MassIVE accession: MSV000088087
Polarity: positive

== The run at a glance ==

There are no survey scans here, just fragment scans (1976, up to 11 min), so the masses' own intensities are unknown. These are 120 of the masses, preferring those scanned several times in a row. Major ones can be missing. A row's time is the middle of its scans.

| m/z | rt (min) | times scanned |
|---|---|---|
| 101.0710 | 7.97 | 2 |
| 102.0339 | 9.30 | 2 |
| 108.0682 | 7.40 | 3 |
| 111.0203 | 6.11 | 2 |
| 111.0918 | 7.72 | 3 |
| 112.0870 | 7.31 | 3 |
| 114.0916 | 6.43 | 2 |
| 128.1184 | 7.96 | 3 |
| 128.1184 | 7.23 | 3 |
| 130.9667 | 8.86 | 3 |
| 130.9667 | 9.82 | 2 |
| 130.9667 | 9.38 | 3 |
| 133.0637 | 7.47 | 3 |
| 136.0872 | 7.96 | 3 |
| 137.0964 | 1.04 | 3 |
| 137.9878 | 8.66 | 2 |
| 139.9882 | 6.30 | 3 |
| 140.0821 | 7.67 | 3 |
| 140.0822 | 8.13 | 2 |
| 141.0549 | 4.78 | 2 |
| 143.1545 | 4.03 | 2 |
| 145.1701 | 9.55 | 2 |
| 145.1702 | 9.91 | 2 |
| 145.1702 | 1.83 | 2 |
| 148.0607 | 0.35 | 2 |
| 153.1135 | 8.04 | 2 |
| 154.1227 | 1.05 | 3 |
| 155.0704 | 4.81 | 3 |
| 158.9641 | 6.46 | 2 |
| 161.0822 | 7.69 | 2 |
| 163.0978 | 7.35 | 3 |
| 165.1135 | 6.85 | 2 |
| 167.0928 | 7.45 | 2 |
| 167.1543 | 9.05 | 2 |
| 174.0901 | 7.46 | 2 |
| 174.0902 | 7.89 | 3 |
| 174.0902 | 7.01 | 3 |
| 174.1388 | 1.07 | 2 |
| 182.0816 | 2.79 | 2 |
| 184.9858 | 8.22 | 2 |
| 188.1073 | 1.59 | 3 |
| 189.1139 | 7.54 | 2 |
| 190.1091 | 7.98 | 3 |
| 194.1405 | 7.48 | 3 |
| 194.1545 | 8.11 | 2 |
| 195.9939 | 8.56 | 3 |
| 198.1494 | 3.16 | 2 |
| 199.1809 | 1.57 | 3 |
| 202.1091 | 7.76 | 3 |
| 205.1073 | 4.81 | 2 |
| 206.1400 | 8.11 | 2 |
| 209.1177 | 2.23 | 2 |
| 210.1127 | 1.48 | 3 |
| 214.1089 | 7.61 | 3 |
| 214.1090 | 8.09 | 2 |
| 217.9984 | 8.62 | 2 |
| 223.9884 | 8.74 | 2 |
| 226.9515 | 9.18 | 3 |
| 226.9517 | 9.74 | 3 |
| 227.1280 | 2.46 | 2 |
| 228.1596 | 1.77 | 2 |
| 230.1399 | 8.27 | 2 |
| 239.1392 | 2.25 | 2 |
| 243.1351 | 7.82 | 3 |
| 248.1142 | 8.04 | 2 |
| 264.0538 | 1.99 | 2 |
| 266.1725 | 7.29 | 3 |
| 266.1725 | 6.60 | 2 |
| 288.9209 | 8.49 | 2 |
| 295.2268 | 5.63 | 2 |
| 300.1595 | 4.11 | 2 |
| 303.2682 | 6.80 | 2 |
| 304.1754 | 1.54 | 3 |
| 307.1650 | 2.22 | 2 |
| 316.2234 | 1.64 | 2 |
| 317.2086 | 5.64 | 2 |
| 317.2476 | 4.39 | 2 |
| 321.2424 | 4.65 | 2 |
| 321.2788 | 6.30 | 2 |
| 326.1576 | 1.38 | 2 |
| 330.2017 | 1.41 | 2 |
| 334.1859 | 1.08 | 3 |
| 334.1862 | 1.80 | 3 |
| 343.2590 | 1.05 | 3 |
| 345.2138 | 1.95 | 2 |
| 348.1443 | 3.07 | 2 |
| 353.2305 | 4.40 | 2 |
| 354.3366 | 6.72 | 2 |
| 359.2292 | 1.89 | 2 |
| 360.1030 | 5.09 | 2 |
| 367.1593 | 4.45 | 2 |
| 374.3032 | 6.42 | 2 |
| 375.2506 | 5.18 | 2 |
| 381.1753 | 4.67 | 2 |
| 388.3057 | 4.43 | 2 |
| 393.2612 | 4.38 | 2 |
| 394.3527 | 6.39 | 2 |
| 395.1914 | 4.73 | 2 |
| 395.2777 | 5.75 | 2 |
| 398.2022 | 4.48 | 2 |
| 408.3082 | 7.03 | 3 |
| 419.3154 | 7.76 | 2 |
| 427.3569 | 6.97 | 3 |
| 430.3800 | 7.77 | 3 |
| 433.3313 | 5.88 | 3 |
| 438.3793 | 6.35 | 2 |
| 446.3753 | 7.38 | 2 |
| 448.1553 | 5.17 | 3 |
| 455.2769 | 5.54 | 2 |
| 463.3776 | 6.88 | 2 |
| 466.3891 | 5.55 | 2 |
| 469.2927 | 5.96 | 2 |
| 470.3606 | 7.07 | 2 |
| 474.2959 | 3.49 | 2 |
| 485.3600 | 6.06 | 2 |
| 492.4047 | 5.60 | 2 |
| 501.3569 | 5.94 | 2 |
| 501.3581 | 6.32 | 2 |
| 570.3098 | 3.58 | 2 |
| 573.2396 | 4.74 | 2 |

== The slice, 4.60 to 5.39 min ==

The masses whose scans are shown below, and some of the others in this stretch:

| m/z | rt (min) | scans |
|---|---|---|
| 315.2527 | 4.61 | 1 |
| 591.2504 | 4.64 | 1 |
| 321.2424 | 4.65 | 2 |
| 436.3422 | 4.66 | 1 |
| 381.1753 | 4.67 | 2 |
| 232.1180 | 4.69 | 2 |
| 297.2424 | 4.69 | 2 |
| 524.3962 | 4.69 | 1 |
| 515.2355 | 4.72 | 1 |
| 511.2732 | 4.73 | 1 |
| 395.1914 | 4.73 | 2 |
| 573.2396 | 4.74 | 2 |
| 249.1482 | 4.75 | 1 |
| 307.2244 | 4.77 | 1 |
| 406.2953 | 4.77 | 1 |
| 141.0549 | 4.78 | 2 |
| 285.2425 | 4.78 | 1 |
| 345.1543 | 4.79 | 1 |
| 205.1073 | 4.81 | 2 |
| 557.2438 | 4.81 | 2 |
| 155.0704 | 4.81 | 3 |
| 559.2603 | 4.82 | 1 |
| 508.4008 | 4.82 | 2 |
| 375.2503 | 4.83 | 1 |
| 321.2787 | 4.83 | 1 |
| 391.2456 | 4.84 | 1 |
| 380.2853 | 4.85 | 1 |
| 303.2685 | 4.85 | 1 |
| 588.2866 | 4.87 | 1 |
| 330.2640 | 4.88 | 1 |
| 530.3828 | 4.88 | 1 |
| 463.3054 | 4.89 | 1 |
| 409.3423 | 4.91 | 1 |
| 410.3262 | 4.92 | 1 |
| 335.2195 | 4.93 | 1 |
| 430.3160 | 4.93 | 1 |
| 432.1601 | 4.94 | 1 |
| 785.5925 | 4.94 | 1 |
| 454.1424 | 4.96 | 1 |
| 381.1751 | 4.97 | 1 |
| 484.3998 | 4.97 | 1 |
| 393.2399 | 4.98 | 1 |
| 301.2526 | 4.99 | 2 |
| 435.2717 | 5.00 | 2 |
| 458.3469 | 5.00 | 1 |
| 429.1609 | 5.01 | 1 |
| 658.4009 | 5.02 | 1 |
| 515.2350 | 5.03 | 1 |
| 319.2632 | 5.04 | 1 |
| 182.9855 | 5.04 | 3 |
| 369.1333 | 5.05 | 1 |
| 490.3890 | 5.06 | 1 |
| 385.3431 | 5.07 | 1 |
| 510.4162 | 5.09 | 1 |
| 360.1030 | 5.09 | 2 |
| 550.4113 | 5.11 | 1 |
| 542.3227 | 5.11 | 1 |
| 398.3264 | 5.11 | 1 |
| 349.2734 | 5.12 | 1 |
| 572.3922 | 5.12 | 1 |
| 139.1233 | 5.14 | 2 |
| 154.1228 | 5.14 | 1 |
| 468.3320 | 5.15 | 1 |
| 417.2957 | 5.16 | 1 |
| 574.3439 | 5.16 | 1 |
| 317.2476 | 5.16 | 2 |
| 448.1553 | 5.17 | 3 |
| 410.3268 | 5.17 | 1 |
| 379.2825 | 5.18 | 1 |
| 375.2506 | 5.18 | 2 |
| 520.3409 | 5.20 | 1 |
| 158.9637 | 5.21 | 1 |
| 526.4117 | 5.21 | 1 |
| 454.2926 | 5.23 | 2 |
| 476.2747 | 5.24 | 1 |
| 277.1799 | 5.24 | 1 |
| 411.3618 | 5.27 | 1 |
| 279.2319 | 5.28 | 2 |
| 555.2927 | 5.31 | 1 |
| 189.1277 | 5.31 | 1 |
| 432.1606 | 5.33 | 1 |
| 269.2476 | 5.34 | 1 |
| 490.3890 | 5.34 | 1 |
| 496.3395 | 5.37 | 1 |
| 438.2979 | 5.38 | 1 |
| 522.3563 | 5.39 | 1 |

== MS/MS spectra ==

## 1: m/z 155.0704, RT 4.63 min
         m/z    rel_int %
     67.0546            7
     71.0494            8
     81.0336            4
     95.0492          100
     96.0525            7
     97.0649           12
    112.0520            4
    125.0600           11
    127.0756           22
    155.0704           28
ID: Ion formula C8H11O3+; adduct and structure open. (p = 1.00).
Peaks: 67.0546: C5H7+ (loss of C3H4O3); 71.0494: C4H7O+ (loss of C4H4O2); 81.0336: C5H5O+ (loss of C3H6O2); 95.0492: C6H7O+ (loss of C2H4O2); 97.0649: C6H9O+ (loss of C2H2O2); 125.0600: C7H9O2+ (loss of CH2O); 127.0756: C7H11O2+ (loss of CO); 155.0704: precursor

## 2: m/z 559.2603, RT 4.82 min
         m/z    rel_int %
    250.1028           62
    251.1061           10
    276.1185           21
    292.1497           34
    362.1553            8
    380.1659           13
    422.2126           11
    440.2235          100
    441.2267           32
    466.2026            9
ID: Likely formula C33H35FN2O5 ([M+H]+, ion C33H36FN2O5+). (p = 1.00).
Peaks: 250.1028: C17H13FN+; 276.1185: C19H15FN+; 292.1497: C20H19FN+

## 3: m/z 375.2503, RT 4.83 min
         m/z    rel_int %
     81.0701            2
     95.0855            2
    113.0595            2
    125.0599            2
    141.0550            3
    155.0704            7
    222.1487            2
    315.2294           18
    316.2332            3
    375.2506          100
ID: Tentative composition C21H36NaO4+. (p = 0.56).
Peaks: 81.0701: C6H9+; 95.0855: C7H11+; 113.0595: C6H9O2+; 125.0599: C7H9O2+; 141.0550: C7H9O3+; 155.0704: C8H11O3+; 315.2294: C19H32NaO2+ (loss of C2H4O2); 375.2506: precursor

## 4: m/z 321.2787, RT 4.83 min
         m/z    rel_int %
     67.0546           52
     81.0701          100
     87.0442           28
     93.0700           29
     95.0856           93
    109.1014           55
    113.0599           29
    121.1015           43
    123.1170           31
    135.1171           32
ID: Ion formula C21H37O2+; adduct and structure open. (p = 1.00).
Peaks: 67.0546: C5H7+; 81.0701: C6H9+; 87.0442: C4H7O2+; 93.0700: C7H9+; 95.0856: C7H11+; 109.1014: C8H13+; 113.0599: C6H9O2+; 121.1015: C9H13+; 123.1170: C9H15+; 135.1171: C10H15+

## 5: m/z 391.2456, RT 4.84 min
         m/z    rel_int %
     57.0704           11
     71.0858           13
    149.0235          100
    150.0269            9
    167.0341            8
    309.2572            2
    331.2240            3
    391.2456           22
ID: Likely formula C21H36O5 ([M+Na]+, ion C21H36NaO5+). This scan alone may not settle the call. (p = 0.75).
Peaks: 57.0704: C4H9+; 71.0858: C5H11+; 149.0235: C8H5O3+; 167.0341: C8H7O4+; 391.2456: precursor

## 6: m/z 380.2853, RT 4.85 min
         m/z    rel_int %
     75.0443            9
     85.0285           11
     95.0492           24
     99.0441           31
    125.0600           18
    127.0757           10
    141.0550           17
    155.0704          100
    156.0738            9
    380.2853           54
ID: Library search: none. No confident formula. Low-mass fragments fit 155.0704 C8H11O3+, 141.0550 C7H9O3+, 127.0757 C7H11O2+, 125.0600 C7H9O2+, 99.0441 C5H7O2+, 95.0492 C6H7O+, 85.0285 C4H5O2+, 75.0443 C3H7O2+.

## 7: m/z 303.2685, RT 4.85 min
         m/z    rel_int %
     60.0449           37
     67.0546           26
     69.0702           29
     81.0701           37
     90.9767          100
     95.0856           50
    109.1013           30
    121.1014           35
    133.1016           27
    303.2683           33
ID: Ion formula C21H35O+; adduct and structure open. (p = 0.99).
Peaks: 67.0546: C5H7+; 69.0702: C5H9+; 81.0701: C6H9+; 95.0856: C7H11+; 109.1013: C8H13+; 121.1014: C9H13+; 133.1016: C10H13+; 303.2683: precursor

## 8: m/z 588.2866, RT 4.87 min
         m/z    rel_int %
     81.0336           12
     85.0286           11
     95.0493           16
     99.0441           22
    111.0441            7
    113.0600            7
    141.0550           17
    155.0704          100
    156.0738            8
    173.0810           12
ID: Tentative composition C24H46NO15+. (p = 0.67).
Peaks: 81.0336: C5H5O+; 85.0286: C4H5O2+; 95.0493: C6H7O+; 99.0441: C5H7O2+; 111.0441: C6H7O2+; 113.0600: C6H9O2+; 141.0550: C7H9O3+; 155.0704: C8H11O3+; 173.0810: C8H13O4+

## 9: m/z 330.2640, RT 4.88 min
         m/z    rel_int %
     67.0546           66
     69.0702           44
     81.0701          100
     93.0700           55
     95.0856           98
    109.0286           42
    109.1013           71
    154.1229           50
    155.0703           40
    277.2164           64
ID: Ion formula C18H36NO4+; adduct and structure open. (p = 1.00).
Peaks: 67.0546: C5H7+; 69.0702: C5H9+; 81.0701: C6H9+; 93.0700: C7H9+; 95.0856: C7H11+; 109.0286: C6H5O2+; 109.1013: C8H13+; 154.1229: C9H16NO+; 155.0703: C8H11O3+; 277.2164: C18H29O2+ (loss of 2 H2O + NH3)

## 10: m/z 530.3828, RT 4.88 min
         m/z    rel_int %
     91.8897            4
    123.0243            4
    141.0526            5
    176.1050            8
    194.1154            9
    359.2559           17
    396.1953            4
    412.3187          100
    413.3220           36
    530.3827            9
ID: Tentative composition C30H53NNaO5+. This ion alone may not settle the call. (p = 0.87).
Peaks: 141.0526: C5H10NaO3+; 176.1050: C9H15NNaO+; 194.1154: C9H17NNaO2+; 359.2559: C21H36NaO3+; 412.3187: C25H43NNaO2+; 530.3827: precursor

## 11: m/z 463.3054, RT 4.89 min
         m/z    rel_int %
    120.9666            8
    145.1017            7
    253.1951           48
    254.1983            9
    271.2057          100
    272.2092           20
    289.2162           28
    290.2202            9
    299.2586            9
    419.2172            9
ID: Likely formula C27H42O6 ([M+H]+, ion C27H43O6+). (p = 0.92).
Peaks: 145.1017: C11H13+; 253.1951: C19H25+; 271.2057: C19H27O+; 289.2162: C19H29O2+; 299.2586: C18H35O3+

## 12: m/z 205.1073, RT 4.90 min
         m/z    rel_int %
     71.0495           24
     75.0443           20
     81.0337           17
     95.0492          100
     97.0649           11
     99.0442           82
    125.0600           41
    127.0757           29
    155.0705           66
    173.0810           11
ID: Ion formula C9H17O5+; adduct and structure open. (p = 0.99).
Peaks: 71.0495: C4H7O+; 75.0443: C3H7O2+; 81.0337: C5H5O+; 95.0492: C6H7O+; 97.0649: C6H9O+; 99.0442: C5H7O2+; 125.0600: C7H9O2+; 127.0757: C7H11O2+ (loss of C2H6O3); 155.0705: C8H11O3+; 173.0810: C8H13O4+ (loss of CH4O)

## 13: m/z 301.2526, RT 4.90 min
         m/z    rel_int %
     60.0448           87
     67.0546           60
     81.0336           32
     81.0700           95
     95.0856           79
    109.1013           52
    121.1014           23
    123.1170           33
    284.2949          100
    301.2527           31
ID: Ion formula C21H33O+; adduct and structure open. (p = 0.99).
Peaks: 67.0546: C5H7+; 81.0336: C5H5O+; 81.0700: C6H9+; 95.0856: C7H11+; 109.1013: C8H13+; 121.1014: C9H13+; 123.1170: C9H15+; 301.2527: precursor

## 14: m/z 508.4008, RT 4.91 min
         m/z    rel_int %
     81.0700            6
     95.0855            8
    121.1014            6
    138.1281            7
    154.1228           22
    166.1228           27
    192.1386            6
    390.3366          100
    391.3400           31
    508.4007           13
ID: Ion formula C30H54NO5+; adduct and structure open. (p = 0.94).
Peaks: 81.0700: C6H9+; 95.0855: C7H11+; 121.1014: C9H13+; 138.1281: C9H16N+; 154.1228: C9H16NO+; 166.1228: C10H16NO+; 192.1386: C12H18NO+; 390.3366: C25H44NO2+; 508.4007: precursor

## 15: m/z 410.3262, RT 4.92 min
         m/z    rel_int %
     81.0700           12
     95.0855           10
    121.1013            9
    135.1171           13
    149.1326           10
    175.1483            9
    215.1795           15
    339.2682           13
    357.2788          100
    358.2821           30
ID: Ion formula C24H44NO4+; adduct and structure open. (p = 1.00). Class: Steroids and steroid derivatives.
Peaks: 81.0700: C6H9+; 95.0855: C7H11+; 121.1013: C9H13+; 135.1171: C10H15+; 149.1326: C11H17+; 175.1483: C13H19+; 215.1795: C16H23+; 339.2682: C24H35O+; 357.2788: C24H37O2+ (loss of 2 H2O + NH3)

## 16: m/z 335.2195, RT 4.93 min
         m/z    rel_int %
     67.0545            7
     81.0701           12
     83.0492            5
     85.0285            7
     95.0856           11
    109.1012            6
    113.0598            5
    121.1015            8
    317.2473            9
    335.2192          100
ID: Tentative composition C18H32NaO4+. (p = 0.78).
Peaks: 67.0545: C5H7+; 81.0701: C6H9+; 83.0492: C5H7O+; 85.0285: C4H5O2+; 95.0856: C7H11+; 109.1012: C8H13+; 113.0598: C6H9O2+; 121.1015: C9H13+; 335.2192: precursor

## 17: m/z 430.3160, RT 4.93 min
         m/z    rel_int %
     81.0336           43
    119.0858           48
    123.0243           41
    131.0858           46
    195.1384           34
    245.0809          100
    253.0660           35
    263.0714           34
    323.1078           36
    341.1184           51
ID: Ion formula C23H44NO6+; adduct and structure open. (p = 0.94). Class: Carboxylic acids and derivatives. This scan alone may not settle the call.
Peaks: 81.0336: C5H5O+; 119.0858: C9H11+; 131.0858: C10H11+; 195.1384: C12H19O2+

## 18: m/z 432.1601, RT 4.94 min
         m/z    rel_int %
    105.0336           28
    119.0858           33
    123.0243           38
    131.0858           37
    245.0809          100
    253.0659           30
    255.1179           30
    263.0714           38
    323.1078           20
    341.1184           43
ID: Tentative composition C26H23FNO4+. (p = 0.78).
Peaks: 105.0336: C7H5O+; 119.0858: C9H11+; 123.0243: C7H4FO+; 131.0858: C10H11+; 245.0809: C14H13O4+

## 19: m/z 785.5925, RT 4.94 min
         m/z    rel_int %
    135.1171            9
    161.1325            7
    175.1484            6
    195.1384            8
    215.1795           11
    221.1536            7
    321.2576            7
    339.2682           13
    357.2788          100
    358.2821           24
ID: Ion formula C48H81O8+; adduct and structure open. (p = 1.00). Class: Steroids and steroid derivatives.
Peaks: 135.1171: C10H15+; 161.1325: C12H17+; 175.1484: C13H19+; 195.1384: C12H19O2+; 215.1795: C16H23+; 221.1536: C14H21O2+; 321.2576: C24H33+; 339.2682: C24H35O+; 357.2788: C24H37O2+

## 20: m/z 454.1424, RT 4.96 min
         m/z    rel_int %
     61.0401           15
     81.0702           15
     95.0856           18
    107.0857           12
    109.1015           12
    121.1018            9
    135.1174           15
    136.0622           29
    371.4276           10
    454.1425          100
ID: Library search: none. No confident formula. Low-mass fragments fit 136.0622 C5H6N5+, 135.1174 C10H15+, 121.1018 C9H13+, 109.1015 C8H13+, 107.0857 C8H11+, 95.0856 C7H11+, 81.0702 C6H9+.

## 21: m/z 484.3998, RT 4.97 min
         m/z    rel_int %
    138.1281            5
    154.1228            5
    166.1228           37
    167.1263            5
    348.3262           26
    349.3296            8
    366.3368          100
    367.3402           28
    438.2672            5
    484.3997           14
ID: Ion formula C28H54NO5+; adduct and structure open. (p = 0.97).
Peaks: 138.1281: C9H16N+; 154.1228: C9H16NO+; 166.1228: C10H16NO+; 348.3262: C23H42NO+; 366.3368: C23H44NO2+; 484.3997: precursor

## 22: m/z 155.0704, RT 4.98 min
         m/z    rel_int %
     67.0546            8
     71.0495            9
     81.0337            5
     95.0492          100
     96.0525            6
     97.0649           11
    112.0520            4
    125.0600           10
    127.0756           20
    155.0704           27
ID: Ion formula C8H11O3+; adduct and structure open. (p = 1.00).
Peaks: 67.0546: C5H7+ (loss of C3H4O3); 71.0495: C4H7O+ (loss of C4H4O2); 81.0337: C5H5O+ (loss of C3H6O2); 95.0492: C6H7O+ (loss of C2H4O2); 97.0649: C6H9O+ (loss of C2H2O2); 125.0600: C7H9O2+ (loss of CH2O); 127.0756: C7H11O2+ (loss of CO); 155.0704: precursor

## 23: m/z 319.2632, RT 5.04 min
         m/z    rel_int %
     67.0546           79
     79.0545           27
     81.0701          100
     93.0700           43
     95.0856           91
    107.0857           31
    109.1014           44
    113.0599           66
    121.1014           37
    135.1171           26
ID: Ion formula C21H35O2+; adduct and structure open. (p = 1.00).
Peaks: 67.0546: C5H7+; 79.0545: C6H7+; 81.0701: C6H9+; 93.0700: C7H9+; 95.0856: C7H11+; 107.0857: C8H11+; 109.1014: C8H13+; 113.0599: C6H9O2+; 121.1014: C9H13+; 135.1171: C10H15+

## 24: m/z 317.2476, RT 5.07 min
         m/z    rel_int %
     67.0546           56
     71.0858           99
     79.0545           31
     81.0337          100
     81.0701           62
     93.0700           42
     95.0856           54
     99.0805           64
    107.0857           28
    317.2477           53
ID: Ion formula C21H33O2+; adduct and structure open. (p = 0.99).
Peaks: 67.0546: C5H7+; 71.0858: C5H11+; 79.0545: C6H7+; 81.0337: C5H5O+; 81.0701: C6H9+; 93.0700: C7H9+; 95.0856: C7H11+; 99.0805: C6H11O+; 107.0857: C8H11+; 317.2477: precursor

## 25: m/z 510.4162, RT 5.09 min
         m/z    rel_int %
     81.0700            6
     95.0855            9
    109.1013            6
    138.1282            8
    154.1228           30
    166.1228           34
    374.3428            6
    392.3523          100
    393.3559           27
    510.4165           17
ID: Ion formula C30H56NO5+; adduct and structure open. (p = 0.91).
Peaks: 81.0700: C6H9+; 95.0855: C7H11+; 109.1013: C8H13+; 138.1282: C9H16N+; 154.1228: C9H16NO+; 166.1228: C10H16NO+; 374.3428: C25H44NO+; 392.3523: C25H46NO2+; 510.4165: precursor

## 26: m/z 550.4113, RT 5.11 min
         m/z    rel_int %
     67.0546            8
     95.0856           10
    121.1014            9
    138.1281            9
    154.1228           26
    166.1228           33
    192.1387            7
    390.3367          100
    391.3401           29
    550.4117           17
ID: Ion formula C32H56NO6+; adduct and structure open. (p = 0.94).
Peaks: 67.0546: C5H7+; 95.0856: C7H11+; 121.1014: C9H13+; 138.1281: C9H16N+; 154.1228: C9H16NO+; 166.1228: C10H16NO+; 192.1387: C12H18NO+; 390.3367: C25H44NO2+; 550.4117: precursor

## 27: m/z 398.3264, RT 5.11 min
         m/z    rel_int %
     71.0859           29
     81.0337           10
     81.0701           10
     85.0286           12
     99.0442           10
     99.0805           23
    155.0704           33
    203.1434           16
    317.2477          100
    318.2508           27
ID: Ion formula C23H44NO4+; adduct and structure open. (p = 0.93).
Peaks: 71.0859: C5H11+; 81.0337: C5H5O+; 81.0701: C6H9+; 85.0286: C4H5O2+; 99.0442: C5H7O2+; 99.0805: C6H11O+; 155.0704: C8H11O3+; 203.1434: C14H19O+; 317.2477: C21H33O2+

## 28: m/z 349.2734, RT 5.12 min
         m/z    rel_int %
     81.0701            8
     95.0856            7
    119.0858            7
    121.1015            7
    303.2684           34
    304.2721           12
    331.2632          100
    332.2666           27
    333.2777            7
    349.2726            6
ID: Ion formula C22H37O3+; adduct and structure open. (p = 1.00).
Peaks: 81.0701: C6H9+; 95.0856: C7H11+; 119.0858: C9H11+; 121.1015: C9H13+; 303.2684: C21H35O+ (loss of CH2O2); 331.2632: C22H35O2+ (loss of H2O); 349.2726: precursor

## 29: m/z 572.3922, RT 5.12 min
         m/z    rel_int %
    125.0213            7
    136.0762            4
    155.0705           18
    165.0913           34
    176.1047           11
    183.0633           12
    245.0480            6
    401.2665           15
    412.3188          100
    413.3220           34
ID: Ion formula C32H55NNaO6+; adduct and structure open. This ion alone may not settle the call. (p = 0.92).
Peaks: 125.0213: C4H6NaO3+; 136.0762: C8H10NO+; 155.0705: C8H11O3+; 165.0913: C10H13O2+; 176.1047: C9H15NNaO+; 183.0633: C7H12NaO4+; 401.2665: C23H38NaO4+; 412.3188: C25H43NNaO2+

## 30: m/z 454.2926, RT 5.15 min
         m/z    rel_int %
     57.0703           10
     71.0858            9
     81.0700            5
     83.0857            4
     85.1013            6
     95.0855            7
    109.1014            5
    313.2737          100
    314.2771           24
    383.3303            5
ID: LPE 16:0, C21H44NO7P, [M+H]+; lysophosphatidylethanolamine by its class-specific fragments.
Peaks: 57.0703: C4H9+; 71.0858: C5H11+; 81.0700: C6H9+; 83.0857: C6H11+; 85.1013: C6H13+; 95.0855: C7H11+; 109.1014: C8H13+; 313.2737: C19H37O3+

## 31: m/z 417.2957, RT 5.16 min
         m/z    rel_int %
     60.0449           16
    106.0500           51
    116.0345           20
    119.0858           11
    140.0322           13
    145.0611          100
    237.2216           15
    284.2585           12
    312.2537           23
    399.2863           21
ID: Likely formula C21H40N2O6 ([M+H]+, ion C21H41N2O6+). (p = 0.96). Class: Carboxylic acids and derivatives.
Peaks: 60.0449: C2H6NO+; 106.0500: C3H8NO3+; 116.0345: C4H6NO3+; 119.0858: C9H11+; 145.0611: C5H9N2O3+; 237.2216: C16H29O+; 284.2585: C17H34NO2+; 312.2537: C18H34NO3+; 399.2863: C21H39N2O5+ (loss of H2O)
Ranked candidates for C21H40N2O6 [M+H]+: 0.15 CCCCCCCCCCCCCC(O)CC(=O)NCC(=O)NC(CO)C(=O)O (in silico); 0.06 CC(C)CCCCCCCCCCC(O)CC(=O)NCC(=O)NC(CO)C(=O)O (in silico); 0.79 something else

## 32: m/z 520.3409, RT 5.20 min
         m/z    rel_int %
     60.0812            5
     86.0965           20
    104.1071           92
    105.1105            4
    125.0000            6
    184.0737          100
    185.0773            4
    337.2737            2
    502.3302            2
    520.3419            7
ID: LPC 18:2, C26H50NO7P, [M+H]+; lysophosphatidylcholine by its class-specific fragments.
Peaks: 60.0812: C3H10N+; 86.0965: C5H12N+; 104.1071: C5H14NO+; 125.0000: C2H6O4P+; 184.0737: C5H15NO4P+; 520.3419: precursor

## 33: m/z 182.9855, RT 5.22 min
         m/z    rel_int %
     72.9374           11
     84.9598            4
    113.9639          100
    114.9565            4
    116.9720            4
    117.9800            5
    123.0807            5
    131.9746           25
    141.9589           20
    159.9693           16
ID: Likely inorganic or metal-containing ion. (p = 0.80)

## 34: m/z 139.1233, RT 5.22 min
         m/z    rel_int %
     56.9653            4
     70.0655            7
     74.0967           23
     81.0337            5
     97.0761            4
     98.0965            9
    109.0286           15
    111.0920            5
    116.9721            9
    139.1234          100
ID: Tentative composition C8H15N2+. The call may need more than this one scan. (p = 0.73).
Peaks: 70.0655: C4H8N+ (loss of C4H7N); 74.0967: C4H12N+ (loss of C4H3N); 97.0761: C5H9N2+ (loss of C3H6); 98.0965: C6H12N+ (loss of C2H3N); 111.0920: C6H11N2+ (loss of C2H4); 139.1234: precursor

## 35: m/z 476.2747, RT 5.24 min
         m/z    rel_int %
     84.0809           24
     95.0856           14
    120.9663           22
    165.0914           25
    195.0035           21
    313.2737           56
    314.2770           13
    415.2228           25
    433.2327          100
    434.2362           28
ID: Appears at about the same time as scan 30, and together they fit one molecule, C21H44NO7P, as [M+H]+ there and [M+Na]+ here. C21H44NO7P, [M+Na]+: LPE 16:0 or an isomer (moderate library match). Branching and the place of the chain on the backbone are not determined.
Peaks: 95.0856: C7H11+; 195.0035: C3H9NaO6P+; 313.2737: C19H37O3+; 415.2228: C19H37NaO6P+ (loss of C2H7NO); 433.2327: C19H39NaO7P+ (loss of C2H5N)

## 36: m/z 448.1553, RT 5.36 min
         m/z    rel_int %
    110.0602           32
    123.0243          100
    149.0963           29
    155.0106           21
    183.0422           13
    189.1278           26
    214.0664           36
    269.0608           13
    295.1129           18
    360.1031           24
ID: Tentative composition C26H23FNO5+. (p = 0.56).
Peaks: 110.0602: C6H8NO+; 123.0243: C7H4FO+; 149.0963: C10H13O+; 214.0664: C13H9FNO+

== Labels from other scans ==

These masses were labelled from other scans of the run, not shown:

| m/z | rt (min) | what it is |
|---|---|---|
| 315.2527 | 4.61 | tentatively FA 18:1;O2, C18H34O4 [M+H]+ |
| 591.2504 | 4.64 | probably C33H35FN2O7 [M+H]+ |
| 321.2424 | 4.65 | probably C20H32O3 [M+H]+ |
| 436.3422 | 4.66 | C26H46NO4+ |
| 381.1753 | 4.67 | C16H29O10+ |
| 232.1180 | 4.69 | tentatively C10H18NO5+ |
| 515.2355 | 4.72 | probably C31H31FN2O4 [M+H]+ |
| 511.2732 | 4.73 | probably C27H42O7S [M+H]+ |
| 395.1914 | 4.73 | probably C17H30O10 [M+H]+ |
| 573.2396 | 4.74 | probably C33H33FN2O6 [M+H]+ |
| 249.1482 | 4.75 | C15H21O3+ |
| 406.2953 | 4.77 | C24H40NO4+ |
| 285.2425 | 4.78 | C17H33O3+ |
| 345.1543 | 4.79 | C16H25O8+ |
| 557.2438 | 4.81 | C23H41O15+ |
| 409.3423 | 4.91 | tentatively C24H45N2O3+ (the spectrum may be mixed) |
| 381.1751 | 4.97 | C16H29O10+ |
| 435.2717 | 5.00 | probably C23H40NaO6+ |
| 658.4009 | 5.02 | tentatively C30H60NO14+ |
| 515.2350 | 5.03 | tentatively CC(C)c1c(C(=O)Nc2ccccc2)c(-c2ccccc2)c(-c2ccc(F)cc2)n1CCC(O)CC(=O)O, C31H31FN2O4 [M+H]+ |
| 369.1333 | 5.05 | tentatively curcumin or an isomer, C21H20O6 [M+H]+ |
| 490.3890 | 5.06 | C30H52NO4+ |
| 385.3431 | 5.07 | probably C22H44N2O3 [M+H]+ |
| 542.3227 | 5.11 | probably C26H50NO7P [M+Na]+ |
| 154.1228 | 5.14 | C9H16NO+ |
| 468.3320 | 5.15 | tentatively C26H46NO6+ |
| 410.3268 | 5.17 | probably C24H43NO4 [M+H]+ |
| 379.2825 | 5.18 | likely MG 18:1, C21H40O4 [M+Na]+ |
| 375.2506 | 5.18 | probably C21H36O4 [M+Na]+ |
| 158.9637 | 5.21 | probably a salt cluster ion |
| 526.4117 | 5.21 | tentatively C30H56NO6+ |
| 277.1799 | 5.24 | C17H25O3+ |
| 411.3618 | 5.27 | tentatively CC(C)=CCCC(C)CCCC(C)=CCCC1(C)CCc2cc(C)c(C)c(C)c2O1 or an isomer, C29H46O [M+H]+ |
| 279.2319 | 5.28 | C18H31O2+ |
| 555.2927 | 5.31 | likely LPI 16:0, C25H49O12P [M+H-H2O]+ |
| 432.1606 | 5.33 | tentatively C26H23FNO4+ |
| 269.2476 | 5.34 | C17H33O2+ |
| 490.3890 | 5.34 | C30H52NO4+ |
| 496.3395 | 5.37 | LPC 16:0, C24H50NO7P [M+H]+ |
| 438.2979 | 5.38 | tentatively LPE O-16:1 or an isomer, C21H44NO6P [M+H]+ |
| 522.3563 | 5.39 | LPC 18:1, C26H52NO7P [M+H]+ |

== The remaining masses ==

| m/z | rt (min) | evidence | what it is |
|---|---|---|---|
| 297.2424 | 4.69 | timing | probably [M+H-H2O]+ of the molecule that gives 315.2527 (tentatively FA 18:1;O2) |
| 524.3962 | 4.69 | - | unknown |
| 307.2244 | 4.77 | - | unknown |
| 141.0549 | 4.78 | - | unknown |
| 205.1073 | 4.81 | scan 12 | C9H17O5+ |
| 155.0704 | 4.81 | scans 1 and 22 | C8H11O3+ |
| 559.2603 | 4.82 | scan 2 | probably C33H35FN2O5 [M+H]+ |
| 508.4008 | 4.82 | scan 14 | C30H54NO5+ |
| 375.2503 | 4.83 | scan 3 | tentatively C21H36NaO4+ |
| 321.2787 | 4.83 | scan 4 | C21H37O2+ |
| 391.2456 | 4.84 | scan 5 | probably C21H36O5 [M+Na]+ |
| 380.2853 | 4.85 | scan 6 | unknown |
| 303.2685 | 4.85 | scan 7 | C21H35O+ |
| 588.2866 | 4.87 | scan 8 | tentatively C24H46NO15+ |
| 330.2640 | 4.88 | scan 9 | C18H36NO4+ |
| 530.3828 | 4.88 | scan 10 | tentatively C30H53NNaO5+ |
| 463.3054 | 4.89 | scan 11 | probably C27H42O6 [M+H]+ |
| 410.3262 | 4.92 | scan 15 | C24H44NO4+ |
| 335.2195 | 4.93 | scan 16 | tentatively C18H32NaO4+ |
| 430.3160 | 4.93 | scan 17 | probably C23H44NO6+ |
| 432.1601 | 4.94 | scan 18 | tentatively C26H23FNO4+ |
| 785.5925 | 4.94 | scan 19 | C48H81O8+ |
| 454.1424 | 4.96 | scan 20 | unknown |
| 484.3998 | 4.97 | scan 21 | C28H54NO5+ |
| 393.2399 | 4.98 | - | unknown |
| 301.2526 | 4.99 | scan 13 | C21H33O+ |
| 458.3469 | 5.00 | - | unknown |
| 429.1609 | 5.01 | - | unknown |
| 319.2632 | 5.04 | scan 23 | C21H35O2+ |
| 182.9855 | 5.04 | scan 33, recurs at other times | probably an inorganic or metal-containing ion (perhaps background, or a peak's tail) |
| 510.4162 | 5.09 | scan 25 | C30H56NO5+ |
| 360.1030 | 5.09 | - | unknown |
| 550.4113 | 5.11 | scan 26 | C32H56NO6+ |
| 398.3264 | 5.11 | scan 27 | C23H44NO4+ |
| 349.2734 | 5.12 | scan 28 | C22H37O3+ |
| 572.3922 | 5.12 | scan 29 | probably C32H55NNaO6+ |
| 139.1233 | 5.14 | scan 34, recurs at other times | tentatively C8H15N2+ (perhaps background, or a peak's tail) |
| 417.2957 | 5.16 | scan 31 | probably C21H40N2O6 [M+H]+ |
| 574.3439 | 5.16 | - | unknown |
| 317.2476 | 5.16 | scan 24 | C21H33O2+ |
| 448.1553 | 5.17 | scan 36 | tentatively C26H23FNO5+ |
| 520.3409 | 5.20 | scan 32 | LPC 18:2, C26H50NO7P [M+H]+ |
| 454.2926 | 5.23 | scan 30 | LPE 16:0, C21H44NO7P [M+H]+ |
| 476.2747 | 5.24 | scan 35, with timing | probably [M+Na]+ of the molecule that gives 454.2926 (LPE 16:0) |
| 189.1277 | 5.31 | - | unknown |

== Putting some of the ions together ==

- At 4.61 min, 2 masses probably come from one molecule, tentatively FA 18:1;O2 (C18H34O4): 315.2527 [M+H]+ and 297.2424 [M+H-H2O]+.
- At 5.23 min, 2 masses probably come from one molecule, LPE 16:0 (C21H44NO7P): 454.2926 [M+H]+ and 476.2747 [M+Na]+.